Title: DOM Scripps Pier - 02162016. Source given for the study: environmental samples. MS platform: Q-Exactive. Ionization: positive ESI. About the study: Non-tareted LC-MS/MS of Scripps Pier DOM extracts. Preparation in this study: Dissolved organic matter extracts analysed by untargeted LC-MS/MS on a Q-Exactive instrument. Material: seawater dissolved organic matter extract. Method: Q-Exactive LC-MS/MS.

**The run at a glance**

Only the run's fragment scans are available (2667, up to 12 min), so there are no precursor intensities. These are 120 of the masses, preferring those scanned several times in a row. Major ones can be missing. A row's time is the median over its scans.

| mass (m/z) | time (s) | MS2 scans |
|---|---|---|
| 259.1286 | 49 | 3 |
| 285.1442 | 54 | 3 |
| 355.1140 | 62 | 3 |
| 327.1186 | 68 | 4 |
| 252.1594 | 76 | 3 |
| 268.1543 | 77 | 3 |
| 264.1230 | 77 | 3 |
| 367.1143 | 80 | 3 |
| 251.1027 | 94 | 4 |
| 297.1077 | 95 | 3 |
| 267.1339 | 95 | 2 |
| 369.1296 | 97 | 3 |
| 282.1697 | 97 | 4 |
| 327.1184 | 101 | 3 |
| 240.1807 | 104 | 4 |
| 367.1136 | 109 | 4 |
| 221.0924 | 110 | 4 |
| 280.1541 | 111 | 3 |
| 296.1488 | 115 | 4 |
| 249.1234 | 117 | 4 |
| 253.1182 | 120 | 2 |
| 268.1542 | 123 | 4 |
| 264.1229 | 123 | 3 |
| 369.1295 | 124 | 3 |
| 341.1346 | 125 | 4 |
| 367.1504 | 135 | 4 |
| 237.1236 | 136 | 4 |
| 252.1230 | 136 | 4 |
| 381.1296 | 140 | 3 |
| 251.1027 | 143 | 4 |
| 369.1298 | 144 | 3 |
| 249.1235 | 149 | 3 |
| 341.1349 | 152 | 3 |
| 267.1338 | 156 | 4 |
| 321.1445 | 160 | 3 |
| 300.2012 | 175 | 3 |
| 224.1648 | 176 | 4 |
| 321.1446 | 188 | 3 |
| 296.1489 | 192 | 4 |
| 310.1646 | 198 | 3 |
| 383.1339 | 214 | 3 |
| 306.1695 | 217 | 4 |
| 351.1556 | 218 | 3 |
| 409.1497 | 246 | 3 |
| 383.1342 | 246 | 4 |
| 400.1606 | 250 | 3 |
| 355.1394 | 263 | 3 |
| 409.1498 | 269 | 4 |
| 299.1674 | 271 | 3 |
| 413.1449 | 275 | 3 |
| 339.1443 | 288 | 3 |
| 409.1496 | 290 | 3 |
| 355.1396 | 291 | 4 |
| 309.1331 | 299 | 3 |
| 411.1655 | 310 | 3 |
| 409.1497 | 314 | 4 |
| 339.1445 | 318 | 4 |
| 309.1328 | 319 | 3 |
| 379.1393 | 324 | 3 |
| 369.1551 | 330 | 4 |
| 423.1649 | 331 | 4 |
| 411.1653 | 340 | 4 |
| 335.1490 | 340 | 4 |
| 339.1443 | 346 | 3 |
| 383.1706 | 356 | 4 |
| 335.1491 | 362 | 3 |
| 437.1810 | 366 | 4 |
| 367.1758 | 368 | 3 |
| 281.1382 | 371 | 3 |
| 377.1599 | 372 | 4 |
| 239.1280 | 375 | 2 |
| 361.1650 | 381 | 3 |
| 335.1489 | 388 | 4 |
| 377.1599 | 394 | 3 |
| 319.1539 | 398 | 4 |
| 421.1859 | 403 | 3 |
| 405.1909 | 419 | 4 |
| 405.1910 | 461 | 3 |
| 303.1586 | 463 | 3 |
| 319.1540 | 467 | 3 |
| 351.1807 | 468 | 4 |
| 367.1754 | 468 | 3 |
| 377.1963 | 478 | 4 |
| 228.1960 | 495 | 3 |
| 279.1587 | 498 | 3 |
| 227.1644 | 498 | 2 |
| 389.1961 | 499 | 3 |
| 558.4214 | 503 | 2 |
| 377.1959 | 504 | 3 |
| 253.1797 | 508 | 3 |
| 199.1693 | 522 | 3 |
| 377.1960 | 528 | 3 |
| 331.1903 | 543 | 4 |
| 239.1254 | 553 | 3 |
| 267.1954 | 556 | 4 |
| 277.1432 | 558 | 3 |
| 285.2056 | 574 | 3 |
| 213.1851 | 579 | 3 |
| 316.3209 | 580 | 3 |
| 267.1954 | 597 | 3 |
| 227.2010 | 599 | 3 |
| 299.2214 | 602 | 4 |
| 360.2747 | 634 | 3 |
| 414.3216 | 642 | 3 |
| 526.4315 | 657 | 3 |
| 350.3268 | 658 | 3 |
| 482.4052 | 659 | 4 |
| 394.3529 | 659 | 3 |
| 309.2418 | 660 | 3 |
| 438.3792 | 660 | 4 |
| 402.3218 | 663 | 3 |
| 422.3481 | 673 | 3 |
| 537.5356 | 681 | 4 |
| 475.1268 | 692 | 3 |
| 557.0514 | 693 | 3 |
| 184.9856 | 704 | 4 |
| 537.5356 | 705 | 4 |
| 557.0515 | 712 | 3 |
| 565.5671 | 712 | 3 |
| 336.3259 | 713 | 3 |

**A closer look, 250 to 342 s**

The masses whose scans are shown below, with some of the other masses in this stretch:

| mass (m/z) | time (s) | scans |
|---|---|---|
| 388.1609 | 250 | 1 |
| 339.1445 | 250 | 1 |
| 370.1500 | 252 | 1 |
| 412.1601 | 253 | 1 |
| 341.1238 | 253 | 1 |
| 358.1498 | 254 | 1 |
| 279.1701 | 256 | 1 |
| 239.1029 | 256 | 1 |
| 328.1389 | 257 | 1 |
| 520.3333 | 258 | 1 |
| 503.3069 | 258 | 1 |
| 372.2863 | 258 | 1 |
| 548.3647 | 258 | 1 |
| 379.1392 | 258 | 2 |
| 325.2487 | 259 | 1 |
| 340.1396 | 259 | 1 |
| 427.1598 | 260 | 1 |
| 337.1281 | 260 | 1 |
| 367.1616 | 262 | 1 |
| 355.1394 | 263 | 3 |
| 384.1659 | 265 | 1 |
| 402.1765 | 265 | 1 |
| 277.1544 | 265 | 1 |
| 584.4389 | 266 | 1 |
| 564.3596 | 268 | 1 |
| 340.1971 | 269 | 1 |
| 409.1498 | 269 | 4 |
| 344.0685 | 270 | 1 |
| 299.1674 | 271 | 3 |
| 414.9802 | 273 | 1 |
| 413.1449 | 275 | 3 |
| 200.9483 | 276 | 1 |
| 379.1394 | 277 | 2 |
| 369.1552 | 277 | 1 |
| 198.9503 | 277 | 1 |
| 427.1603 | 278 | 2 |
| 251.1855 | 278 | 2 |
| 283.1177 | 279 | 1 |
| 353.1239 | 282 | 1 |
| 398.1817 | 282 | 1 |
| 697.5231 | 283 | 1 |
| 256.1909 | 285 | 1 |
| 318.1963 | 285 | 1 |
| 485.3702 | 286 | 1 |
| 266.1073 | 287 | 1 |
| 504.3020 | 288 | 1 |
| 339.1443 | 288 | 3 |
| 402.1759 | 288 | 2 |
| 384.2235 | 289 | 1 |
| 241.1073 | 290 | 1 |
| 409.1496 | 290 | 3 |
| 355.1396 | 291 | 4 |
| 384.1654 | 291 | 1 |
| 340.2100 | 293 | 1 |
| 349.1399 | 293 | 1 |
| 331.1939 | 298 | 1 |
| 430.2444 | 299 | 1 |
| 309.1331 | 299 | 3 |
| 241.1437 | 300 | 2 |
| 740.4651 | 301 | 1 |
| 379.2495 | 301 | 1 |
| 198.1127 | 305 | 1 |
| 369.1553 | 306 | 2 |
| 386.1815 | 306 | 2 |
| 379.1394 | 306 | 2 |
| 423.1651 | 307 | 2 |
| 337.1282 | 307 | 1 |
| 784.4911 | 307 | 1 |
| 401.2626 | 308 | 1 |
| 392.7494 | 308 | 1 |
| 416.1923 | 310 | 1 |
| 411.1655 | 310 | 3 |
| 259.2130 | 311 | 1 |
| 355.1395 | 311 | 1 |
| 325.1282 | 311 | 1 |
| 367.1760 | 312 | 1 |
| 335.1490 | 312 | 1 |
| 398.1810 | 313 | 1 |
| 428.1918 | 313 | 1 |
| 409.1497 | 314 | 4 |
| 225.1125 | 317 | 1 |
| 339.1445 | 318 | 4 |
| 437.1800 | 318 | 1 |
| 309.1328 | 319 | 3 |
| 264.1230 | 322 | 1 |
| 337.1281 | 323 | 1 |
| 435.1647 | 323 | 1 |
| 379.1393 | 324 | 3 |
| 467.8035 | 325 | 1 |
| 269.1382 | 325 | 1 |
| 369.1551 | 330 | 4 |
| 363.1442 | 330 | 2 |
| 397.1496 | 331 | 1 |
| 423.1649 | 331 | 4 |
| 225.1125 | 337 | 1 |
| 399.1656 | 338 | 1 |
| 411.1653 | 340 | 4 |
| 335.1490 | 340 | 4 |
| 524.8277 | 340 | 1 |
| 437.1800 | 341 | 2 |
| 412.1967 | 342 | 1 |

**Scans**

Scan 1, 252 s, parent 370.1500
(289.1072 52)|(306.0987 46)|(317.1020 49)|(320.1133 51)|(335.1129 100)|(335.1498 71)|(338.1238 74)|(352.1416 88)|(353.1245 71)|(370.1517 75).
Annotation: Assigned ions: 353.1245 C17H21O8+, 338.1238 C16H20NO7+, 335.1129 C17H19O7+. Ion formula C17H24NO8+; adduct and structure open. (p = 0.99)

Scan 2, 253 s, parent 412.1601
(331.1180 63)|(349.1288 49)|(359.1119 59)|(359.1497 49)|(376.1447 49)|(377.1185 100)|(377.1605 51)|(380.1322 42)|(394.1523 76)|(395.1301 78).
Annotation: Unknown.

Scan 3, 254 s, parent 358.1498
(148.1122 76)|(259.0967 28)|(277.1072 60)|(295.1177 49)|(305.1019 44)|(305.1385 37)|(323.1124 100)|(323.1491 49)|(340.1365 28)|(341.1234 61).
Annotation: Assigned ions: 341.1234 C16H21O8+, 323.1124 C16H19O7+, 295.1177 C15H19O6+, 277.1072 C15H17O5+. Ion formula C16H24NO8+; adduct and structure open. (p = 1.00)

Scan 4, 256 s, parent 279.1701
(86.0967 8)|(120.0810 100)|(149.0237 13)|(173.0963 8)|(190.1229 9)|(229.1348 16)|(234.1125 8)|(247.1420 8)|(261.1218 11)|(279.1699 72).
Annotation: Peaks explained: 229.1348 C14H17N2O+, 120.0810 C8H10N+. Tentatively H-Phe-Leu-OH, CC(C)CC(NC(=O)C(N)Cc1ccccc1)C(=O)O or a related isomer (C15H22N2O3, [M+H]+). (p = 0.50)

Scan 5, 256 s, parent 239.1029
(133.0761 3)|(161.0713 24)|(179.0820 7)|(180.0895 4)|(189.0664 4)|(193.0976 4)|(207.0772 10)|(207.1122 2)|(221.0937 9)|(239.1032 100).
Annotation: Peaks explained: 207.0772 C10H11N2O3+, 161.0713 C9H9N2O+. C11H15N2O4+; most likely C11H14N2O4 as [M+H]+. No structure assigned. (p = 0.97).
Candidates for C11H14N2O4 [M+H]+, with the chance of each:
  3-[5-(3-methoxy-3-oxopropyl)pyrazin-2-yl]propanoic acid, COC(=O)CCc1cnc(CCC(=O)O)cn1: 0.17
  other: 0.83

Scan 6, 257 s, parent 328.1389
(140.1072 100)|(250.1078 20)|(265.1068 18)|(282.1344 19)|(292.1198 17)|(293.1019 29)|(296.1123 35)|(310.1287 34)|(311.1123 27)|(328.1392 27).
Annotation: Assigned ions: 296.1123 C14H18NO6+, 140.1072 C8H14NO+. Ion formula C15H22NO7+; adduct and structure open. (p = 1.00)

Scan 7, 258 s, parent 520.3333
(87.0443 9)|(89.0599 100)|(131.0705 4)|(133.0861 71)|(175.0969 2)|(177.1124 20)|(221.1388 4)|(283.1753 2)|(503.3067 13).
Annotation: Neutral losses: H3N (ammonia) to 503.3067. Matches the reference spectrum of undecaethylene glycol. Formula C22H46O12, ion [M+NH4]+, structure C(COCCOCCOCCOCCOCCOCCO)OCCOCCOCCOCCO. Class: Organooxygen compounds.

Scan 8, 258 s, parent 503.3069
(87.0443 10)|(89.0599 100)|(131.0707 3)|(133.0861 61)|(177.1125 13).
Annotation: Appears at about the same time as scan 7, and the two masses fit one molecule, C22H46O12, as [M+NH4]+ there and [M+H]+ here. [M+H]+ of undecaethylene glycol (C22H46O12); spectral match. OCCOCCOCCOCCOCCOCCOCCOCCOCCOCCOCCO Stereochemistry is not determined.

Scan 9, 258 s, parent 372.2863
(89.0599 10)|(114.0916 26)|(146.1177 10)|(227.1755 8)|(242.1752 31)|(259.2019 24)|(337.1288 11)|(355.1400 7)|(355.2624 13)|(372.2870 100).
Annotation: Peaks explained: 259.2019 C13H27N2O3+, 242.1752 C13H24NO3+, 227.1755 C12H23N2O2+, 146.1177 C7H16NO2+, 114.0916 C6H12NO+. C19H38N3O4+; most likely C19H37N3O4 as [M+H]+. No structure assigned. (p = 0.95). Class: Fatty Acyls.
Candidates for C19H37N3O4 [M+H]+, with the chance of each:
  COC(=O)CCCCCNC(=O)CCCCCNC(=O)CCCCCN (in silico): 0.17
  other: 0.83

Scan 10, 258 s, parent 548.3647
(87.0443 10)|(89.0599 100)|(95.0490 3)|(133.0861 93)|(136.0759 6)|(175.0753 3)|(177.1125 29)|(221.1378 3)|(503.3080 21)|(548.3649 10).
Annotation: Assigned product ions: 133.0861 C6H13O3+, 89.0599 C4H9O2+. C24H54NO12+; most likely C24H50O12 as [M+NH4]+. No structure assigned. (p = 0.92). Class: Organooxygen compounds.
Candidates for C24H50O12 [M+NH4]+, with the chance of each:
  CCOCCOCCOCCOCCOCCOCCOCCOCCOCCOCCOCCO (in silico): 0.13
  other: 0.87

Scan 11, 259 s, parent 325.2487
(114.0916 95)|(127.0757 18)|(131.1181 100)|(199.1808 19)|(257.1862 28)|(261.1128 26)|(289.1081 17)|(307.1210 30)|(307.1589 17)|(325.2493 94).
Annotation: Fragments: 257.1862 C13H25N2O3+, 199.1808 C11H23N2O+, 131.1181 C6H15N2O+, 127.0757 C7H11O2+, 114.0916 C6H12NO+. Best ion formula, uncertain: C18H33N2O3+. (p = 0.80)

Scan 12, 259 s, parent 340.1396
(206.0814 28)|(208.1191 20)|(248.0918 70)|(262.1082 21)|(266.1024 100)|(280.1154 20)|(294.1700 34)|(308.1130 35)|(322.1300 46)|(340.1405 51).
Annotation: Fragments: 322.1300 C16H20NO6+, 308.1130 C15H18NO6+, 266.1024 C13H16NO5+, 248.0918 C13H14NO4+. C16H22NO7+; most likely C16H21NO7 as [M+H]+. No structure assigned. (p = 0.75)

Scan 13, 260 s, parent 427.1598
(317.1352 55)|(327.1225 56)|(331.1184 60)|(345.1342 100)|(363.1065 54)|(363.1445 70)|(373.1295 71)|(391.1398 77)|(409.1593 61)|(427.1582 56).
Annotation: Fragments: 391.1398 C20H23O8+, 373.1295 C20H21O7+, 345.1342 C19H21O6+. C20H27O10+; most likely C20H26O10 as [M+H]+. No structure assigned. (p = 0.94)

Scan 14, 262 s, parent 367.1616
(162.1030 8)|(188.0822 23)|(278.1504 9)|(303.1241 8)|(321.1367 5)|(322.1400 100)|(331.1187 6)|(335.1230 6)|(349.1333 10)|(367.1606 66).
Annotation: Ranked ion formulas (unconfirmed): C16H23N4O6+ 0.17. Precursor loses CH3NO to 322.1400. By mass alone: 162.1030 C9H12N3+.

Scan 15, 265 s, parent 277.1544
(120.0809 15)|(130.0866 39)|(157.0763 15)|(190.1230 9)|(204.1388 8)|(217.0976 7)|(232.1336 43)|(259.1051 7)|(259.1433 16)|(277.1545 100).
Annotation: Fragments: 232.1336 C14H18NO2+, 130.0866 C6H12NO2+. Best ion formula, uncertain: C15H21N2O3+. (p = 0.76)

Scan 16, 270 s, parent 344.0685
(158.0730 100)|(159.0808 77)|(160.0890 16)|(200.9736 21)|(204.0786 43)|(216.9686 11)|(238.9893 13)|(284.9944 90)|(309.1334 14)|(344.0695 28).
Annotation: Probably not a sample metabolite as such: calcium adduct ion, CaC9H22NO8S+. (p = 0.66)

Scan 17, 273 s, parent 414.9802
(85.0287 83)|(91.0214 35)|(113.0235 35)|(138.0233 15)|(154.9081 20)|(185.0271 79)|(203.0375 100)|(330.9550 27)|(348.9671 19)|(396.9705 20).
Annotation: Precursor loses H2O to 396.9705. By mass alone: 113.0235 C5H5O3+, 85.0287 C4H5O2+.

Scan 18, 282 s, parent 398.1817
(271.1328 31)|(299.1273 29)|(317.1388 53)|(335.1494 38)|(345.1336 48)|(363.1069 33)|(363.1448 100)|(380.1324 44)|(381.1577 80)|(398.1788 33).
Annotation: Best ion formula, uncertain: C19H28NO8+. This ion alone may not settle the call. (p = 0.82)

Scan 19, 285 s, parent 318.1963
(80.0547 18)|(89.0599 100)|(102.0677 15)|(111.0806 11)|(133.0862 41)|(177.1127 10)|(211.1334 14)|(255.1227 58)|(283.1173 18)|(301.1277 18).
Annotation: By mass alone: 111.0806 C7H11O+, 89.0599 C4H9O2+.

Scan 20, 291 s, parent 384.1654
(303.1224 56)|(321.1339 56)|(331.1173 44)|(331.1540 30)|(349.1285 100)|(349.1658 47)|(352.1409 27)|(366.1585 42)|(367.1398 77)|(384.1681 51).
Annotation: Ranked ion formulas (unconfirmed): C18H26NO8+ 0.89. If C18H26NO8+: fragment formulas: 367.1398 C18H23O8+, 352.1409 C17H22NO7+, 349.1285 C18H21O7+, 331.1173 C18H19O6+, 321.1339 C17H21O6+, 303.1224 C17H19O5+. Precursor loses NH3 to 367.1398, H2O + NH3 to 349.1285.

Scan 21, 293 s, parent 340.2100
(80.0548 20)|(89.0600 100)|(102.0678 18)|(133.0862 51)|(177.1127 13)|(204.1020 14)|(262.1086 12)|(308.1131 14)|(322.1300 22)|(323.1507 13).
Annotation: By mass alone: 133.0862 C6H13O3+, 89.0600 C4H9O2+.

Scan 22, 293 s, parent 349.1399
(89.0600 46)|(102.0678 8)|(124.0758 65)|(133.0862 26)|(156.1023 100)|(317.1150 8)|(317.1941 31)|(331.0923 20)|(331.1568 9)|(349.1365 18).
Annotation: Best ion formula, uncertain: C17H21N2O6+. This spectrum alone may not be enough to confirm it. (p = 0.60)

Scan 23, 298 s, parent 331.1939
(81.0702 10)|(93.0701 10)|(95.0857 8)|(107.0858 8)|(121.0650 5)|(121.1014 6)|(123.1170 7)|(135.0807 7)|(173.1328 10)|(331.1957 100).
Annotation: Ranked ion formulas (unconfirmed): C17H31O4S+ 0.55. Top candidate: [M+H]+ of C17H30O4S. If C17H31O4S+: assigned ions: 173.1328 C13H17+, 107.0858 C8H11+, 93.0701 C7H9+, 81.0702 C6H9+.

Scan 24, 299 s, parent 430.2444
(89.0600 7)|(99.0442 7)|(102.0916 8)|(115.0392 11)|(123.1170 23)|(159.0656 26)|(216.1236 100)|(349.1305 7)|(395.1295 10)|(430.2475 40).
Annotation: Peaks explained: 216.1236 C10H18NO4+, 159.0656 C7H11O4+, 123.1170 C9H15+, 115.0392 C5H7O3+. [M+H]+ of C21H35NO8, probably COC(=O)CCC(=O)OCCN1C(C)(C)CC(OC(=O)CCC(=O)OC)CC1(C)C. (p = 0.73).
Candidates for C21H35NO8 [M+H]+, with the chance of each:
  COC(=O)CCC(=O)OCCN1C(C)(C)CC(OC(=O)CCC(=O)OC)CC1(C)C: 0.73
  other: 0.27

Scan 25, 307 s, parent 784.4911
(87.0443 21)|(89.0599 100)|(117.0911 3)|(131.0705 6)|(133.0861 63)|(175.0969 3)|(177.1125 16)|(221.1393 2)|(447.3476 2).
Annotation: Fragment formulas: 133.0861 C6H13O3+, 89.0599 C4H9O2+. [M+NH4]+ of C34H70O18, probably HO-PEG17-OH, OCCOCCOCCOCCOCCOCCOCCOCCOCCOCCOCCOCCOCCOCCOCCOCCOCCO. (p = 0.87). Class: Organooxygen compounds.
Candidates for C34H70O18 [M+NH4]+, with the chance of each:
  HO-PEG17-OH, OCCOCCOCCOCCOCCOCCOCCOCCOCCOCCOCCOCCOCCOCCOCCOCCOCCO: 0.87
  other: 0.13

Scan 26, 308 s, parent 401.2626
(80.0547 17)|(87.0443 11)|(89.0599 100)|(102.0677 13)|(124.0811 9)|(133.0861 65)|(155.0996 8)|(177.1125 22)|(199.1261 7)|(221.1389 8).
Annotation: By mass alone: 133.0861 C6H13O3+, 89.0599 C4H9O2+, 87.0443 C4H7O2+.

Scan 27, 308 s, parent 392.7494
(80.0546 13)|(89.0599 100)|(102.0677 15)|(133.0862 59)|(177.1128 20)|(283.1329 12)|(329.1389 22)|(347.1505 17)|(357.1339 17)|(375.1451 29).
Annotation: By mass alone: 133.0862 C6H13O3+, 89.0599 C4H9O2+.

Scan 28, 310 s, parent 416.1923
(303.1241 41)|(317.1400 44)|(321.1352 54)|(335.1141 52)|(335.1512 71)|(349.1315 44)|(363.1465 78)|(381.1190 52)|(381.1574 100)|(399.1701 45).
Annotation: Ion formula C19H30NO9+; adduct and structure open. This ion alone may not settle the call.

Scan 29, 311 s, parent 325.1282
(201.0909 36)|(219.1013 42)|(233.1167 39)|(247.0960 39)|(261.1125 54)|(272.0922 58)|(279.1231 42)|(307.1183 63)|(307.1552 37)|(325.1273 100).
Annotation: Peaks explained: 307.1183 C16H19O6+, 261.1125 C15H17O4+, 219.1013 C13H15O3+. C16H21O7+; most likely C16H20O7 as [M+H]+. No structure assigned. (p = 0.73)

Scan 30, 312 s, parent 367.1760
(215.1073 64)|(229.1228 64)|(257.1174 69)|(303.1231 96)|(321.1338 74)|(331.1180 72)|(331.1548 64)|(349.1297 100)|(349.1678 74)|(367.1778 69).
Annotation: Fragment formulas: 321.1338 C17H21O6+, 303.1231 C17H19O5+, 257.1174 C16H17O3+, 215.1073 C14H15O2+. C19H27O7+; most likely C19H26O7 as [M+H]+. No structure assigned. (p = 0.93)

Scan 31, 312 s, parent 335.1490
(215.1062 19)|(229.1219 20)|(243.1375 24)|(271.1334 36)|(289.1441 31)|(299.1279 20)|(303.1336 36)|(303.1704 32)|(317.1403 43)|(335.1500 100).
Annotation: Fragments: 289.1441 C17H21O4+, 271.1334 C17H19O3+, 243.1375 C16H19O2+. C18H23O6+; most likely C18H22O6 as [M+H]+. No structure assigned. (p = 0.72)

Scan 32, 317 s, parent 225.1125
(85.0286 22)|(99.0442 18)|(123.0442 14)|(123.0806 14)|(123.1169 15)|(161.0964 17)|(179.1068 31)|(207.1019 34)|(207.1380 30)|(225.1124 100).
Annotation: Assigned ions: 207.1019 C12H15O3+, 179.1068 C11H15O2+, 85.0286 C4H5O2+. C12H17O4+; most likely C12H16O4 as [M+H]+. No structure assigned. (p = 0.85)

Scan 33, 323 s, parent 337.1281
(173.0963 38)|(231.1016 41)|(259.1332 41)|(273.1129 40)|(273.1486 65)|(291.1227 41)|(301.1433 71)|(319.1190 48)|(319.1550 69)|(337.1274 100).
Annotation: Assigned ions: 319.1190 C17H19O6+, 259.1332 C16H19O3+. Ion formula C17H21O7+; adduct and structure open. (p = 0.98)

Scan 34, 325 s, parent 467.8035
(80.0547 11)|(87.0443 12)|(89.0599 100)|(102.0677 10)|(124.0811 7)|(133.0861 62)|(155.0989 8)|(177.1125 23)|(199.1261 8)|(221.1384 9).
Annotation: By mass alone: 133.0861 C6H13O3+, 89.0599 C4H9O2+, 87.0443 C4H7O2+.

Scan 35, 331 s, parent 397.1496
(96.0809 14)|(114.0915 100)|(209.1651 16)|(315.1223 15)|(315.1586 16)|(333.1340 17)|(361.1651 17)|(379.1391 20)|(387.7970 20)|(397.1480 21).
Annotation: Assigned ions: 379.1391 C19H23O8+, 333.1340 C18H21O6+, 315.1223 C18H19O5+. C19H25O9+; most likely C19H24O9 as [M+H]+. No structure assigned.

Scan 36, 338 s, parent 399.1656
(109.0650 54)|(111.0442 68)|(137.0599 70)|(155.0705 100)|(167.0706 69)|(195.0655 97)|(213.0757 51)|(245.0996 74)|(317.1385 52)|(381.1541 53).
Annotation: Assigned ions: 195.0655 C10H11O4+, 167.0706 C9H11O3+, 155.0705 C8H11O3+, 137.0599 C8H9O2+, 111.0442 C6H7O2+, 109.0650 C7H9O+. C19H27O9+; most likely C19H26O9 as [M+H]+. No structure assigned. (p = 0.84)

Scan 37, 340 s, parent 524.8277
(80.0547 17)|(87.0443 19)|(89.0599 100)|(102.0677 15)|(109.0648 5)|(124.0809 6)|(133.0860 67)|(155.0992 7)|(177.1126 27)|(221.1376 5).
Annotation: By mass alone: 133.0860 C6H13O3+, 89.0599 C4H9O2+, 87.0443 C4H7O2+.

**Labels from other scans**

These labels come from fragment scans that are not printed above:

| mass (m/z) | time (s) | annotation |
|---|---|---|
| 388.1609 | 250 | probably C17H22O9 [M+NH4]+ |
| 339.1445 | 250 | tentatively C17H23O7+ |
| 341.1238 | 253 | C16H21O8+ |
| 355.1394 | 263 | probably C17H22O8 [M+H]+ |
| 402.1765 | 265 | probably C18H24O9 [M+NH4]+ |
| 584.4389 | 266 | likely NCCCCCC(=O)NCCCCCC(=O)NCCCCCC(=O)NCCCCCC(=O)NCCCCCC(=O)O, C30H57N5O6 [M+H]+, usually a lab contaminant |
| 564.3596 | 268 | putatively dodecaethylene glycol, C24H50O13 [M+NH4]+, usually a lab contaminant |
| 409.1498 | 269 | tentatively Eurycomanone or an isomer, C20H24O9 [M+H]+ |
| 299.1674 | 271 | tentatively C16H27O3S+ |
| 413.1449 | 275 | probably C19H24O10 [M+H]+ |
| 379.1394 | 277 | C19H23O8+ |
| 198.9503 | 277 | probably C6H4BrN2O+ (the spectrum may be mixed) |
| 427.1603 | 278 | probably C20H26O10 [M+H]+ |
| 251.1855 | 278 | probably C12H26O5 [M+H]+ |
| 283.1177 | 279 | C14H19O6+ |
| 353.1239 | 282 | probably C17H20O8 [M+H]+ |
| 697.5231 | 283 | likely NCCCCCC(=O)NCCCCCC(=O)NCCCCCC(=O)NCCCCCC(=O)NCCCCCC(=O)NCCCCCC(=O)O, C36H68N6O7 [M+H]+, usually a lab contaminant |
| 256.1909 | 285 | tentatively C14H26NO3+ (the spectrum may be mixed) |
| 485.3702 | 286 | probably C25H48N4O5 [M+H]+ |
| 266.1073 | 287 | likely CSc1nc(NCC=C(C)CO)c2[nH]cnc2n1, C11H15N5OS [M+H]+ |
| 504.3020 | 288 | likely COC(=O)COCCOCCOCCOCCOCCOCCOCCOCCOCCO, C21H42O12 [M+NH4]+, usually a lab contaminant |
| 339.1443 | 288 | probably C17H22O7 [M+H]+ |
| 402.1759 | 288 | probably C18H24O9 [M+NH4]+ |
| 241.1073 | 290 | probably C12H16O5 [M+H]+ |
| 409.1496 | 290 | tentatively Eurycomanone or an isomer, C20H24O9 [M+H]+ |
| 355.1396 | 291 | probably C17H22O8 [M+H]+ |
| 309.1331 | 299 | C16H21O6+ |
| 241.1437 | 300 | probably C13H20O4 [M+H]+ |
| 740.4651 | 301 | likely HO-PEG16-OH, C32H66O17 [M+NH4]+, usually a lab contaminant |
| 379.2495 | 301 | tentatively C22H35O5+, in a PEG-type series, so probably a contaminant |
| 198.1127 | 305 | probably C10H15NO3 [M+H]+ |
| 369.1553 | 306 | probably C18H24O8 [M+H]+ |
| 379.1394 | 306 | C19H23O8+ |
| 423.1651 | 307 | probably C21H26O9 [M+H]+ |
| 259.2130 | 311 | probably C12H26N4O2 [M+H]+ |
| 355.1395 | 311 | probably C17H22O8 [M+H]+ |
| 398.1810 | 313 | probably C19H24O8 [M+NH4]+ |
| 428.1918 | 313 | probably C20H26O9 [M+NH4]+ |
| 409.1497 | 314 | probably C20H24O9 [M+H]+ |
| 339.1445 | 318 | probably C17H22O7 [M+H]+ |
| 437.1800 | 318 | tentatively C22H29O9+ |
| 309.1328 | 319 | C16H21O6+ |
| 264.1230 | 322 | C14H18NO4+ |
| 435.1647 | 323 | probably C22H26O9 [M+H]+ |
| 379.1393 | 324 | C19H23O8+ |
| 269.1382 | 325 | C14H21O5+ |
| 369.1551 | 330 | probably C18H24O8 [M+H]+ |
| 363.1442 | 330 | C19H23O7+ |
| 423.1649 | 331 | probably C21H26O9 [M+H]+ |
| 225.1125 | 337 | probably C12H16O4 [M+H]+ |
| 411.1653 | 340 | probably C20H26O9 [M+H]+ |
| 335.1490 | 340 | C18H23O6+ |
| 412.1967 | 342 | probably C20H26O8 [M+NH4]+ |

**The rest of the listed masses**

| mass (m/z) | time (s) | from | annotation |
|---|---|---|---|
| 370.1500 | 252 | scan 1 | C17H24NO8+ |
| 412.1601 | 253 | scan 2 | unassigned |
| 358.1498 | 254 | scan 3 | C16H24NO8+ |
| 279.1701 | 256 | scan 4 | tentatively H-Phe-Leu-OH or an isomer, C15H22N2O3 [M+H]+ |
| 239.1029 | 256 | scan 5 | probably C11H14N2O4 [M+H]+ |
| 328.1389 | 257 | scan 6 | C15H22NO7+ |
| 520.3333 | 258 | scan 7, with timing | probably [M+NH4]+ of the molecule that gives 503.3069 (putatively undecaethylene glycol), usually a lab contaminant |
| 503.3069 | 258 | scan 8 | putatively undecaethylene glycol, C22H46O12 [M+H]+, usually a lab contaminant |
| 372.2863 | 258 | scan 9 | probably C19H37N3O4 [M+H]+ |
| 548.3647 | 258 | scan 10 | probably C24H50O12 [M+NH4]+, in a PEG-type series, so probably a contaminant |
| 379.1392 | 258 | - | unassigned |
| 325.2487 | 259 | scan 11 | tentatively C18H33N2O3+ |
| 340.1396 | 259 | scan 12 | probably C16H21NO7 [M+H]+ |
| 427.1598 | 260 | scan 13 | probably C20H26O10 [M+H]+ |
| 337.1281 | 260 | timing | probably [M+H-H2O]+ of the molecule that gives 355.1394 (C17H22O8) |
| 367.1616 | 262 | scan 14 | unassigned |
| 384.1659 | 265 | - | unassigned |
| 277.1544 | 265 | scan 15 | tentatively C15H21N2O3+ |
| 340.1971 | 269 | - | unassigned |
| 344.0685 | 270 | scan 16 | probably a calcium adduct ion |
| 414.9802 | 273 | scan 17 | unassigned |
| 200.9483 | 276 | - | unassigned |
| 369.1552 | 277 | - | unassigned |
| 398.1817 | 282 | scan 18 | tentatively C19H28NO8+ |
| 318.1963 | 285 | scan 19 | unassigned |
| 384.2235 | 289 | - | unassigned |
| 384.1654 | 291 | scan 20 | unassigned |
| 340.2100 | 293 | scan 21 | unassigned |
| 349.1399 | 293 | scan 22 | tentatively C17H21N2O6+ |
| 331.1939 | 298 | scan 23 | unassigned |
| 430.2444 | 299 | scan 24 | likely COC(=O)CCC(=O)OCCN1C(C)(C)CC(OC(=O)CCC(=O)OC)CC1(C)C, C21H35NO8 [M+H]+, usually a lab contaminant |
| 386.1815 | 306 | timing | probably [M+NH4]+ of the molecule that gives 369.1553 (C18H24O8) |
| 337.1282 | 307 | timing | probably [M+H-H2O]+ of the molecule that gives 355.1395 (C17H22O8) |
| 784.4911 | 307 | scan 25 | likely HO-PEG17-OH, C34H70O18 [M+NH4]+, usually a lab contaminant |
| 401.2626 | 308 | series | probably a PEG-type polymer or detergent, in a series 44.026 Da apart in neutral mass |
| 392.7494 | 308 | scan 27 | unassigned |
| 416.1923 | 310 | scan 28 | probably C19H30NO9+ |
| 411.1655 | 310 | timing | probably [M+H]+ of the molecule that gives 428.1918 (C20H26O9) |
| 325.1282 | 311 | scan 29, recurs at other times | probably C16H20O7 [M+H]+ (perhaps background, or a peak's tail) |
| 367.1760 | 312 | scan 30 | probably C19H26O7 [M+H]+ |
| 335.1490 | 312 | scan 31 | probably C18H22O6 [M+H]+ |
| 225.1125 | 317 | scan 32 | probably C12H16O4 [M+H]+ |
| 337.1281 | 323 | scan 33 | C17H21O7+ |
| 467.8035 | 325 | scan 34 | unassigned |
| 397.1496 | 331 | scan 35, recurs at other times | probably C19H24O9 [M+H]+ (perhaps background, or a peak's tail) |
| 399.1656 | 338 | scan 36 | probably C19H26O9 [M+H]+ |
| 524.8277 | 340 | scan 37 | unassigned |
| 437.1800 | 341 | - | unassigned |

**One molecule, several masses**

- At 258 s, 2 masses probably come from one molecule, putatively undecaethylene glycol (C22H46O12), usually a lab contaminant: 503.3069 [M+H]+ and 520.3333 [M+NH4]+.
- At 263 s, 2 masses probably come from one molecule, C17H22O8: 355.1394 [M+H]+ and 337.1281 [M+H-H2O]+.
- At 306 s, 2 masses probably come from one molecule, C18H24O8: 369.1553 [M+H]+ and 386.1815 [M+NH4]+.
- At 311 s, 2 masses probably come from one molecule, C17H22O8: 355.1395 [M+H]+ and 337.1282 [M+H-H2O]+.
- At 313 s, 2 masses probably come from one molecule, C20H26O9: 428.1918 [M+NH4]+ and 411.1655 [M+H]+.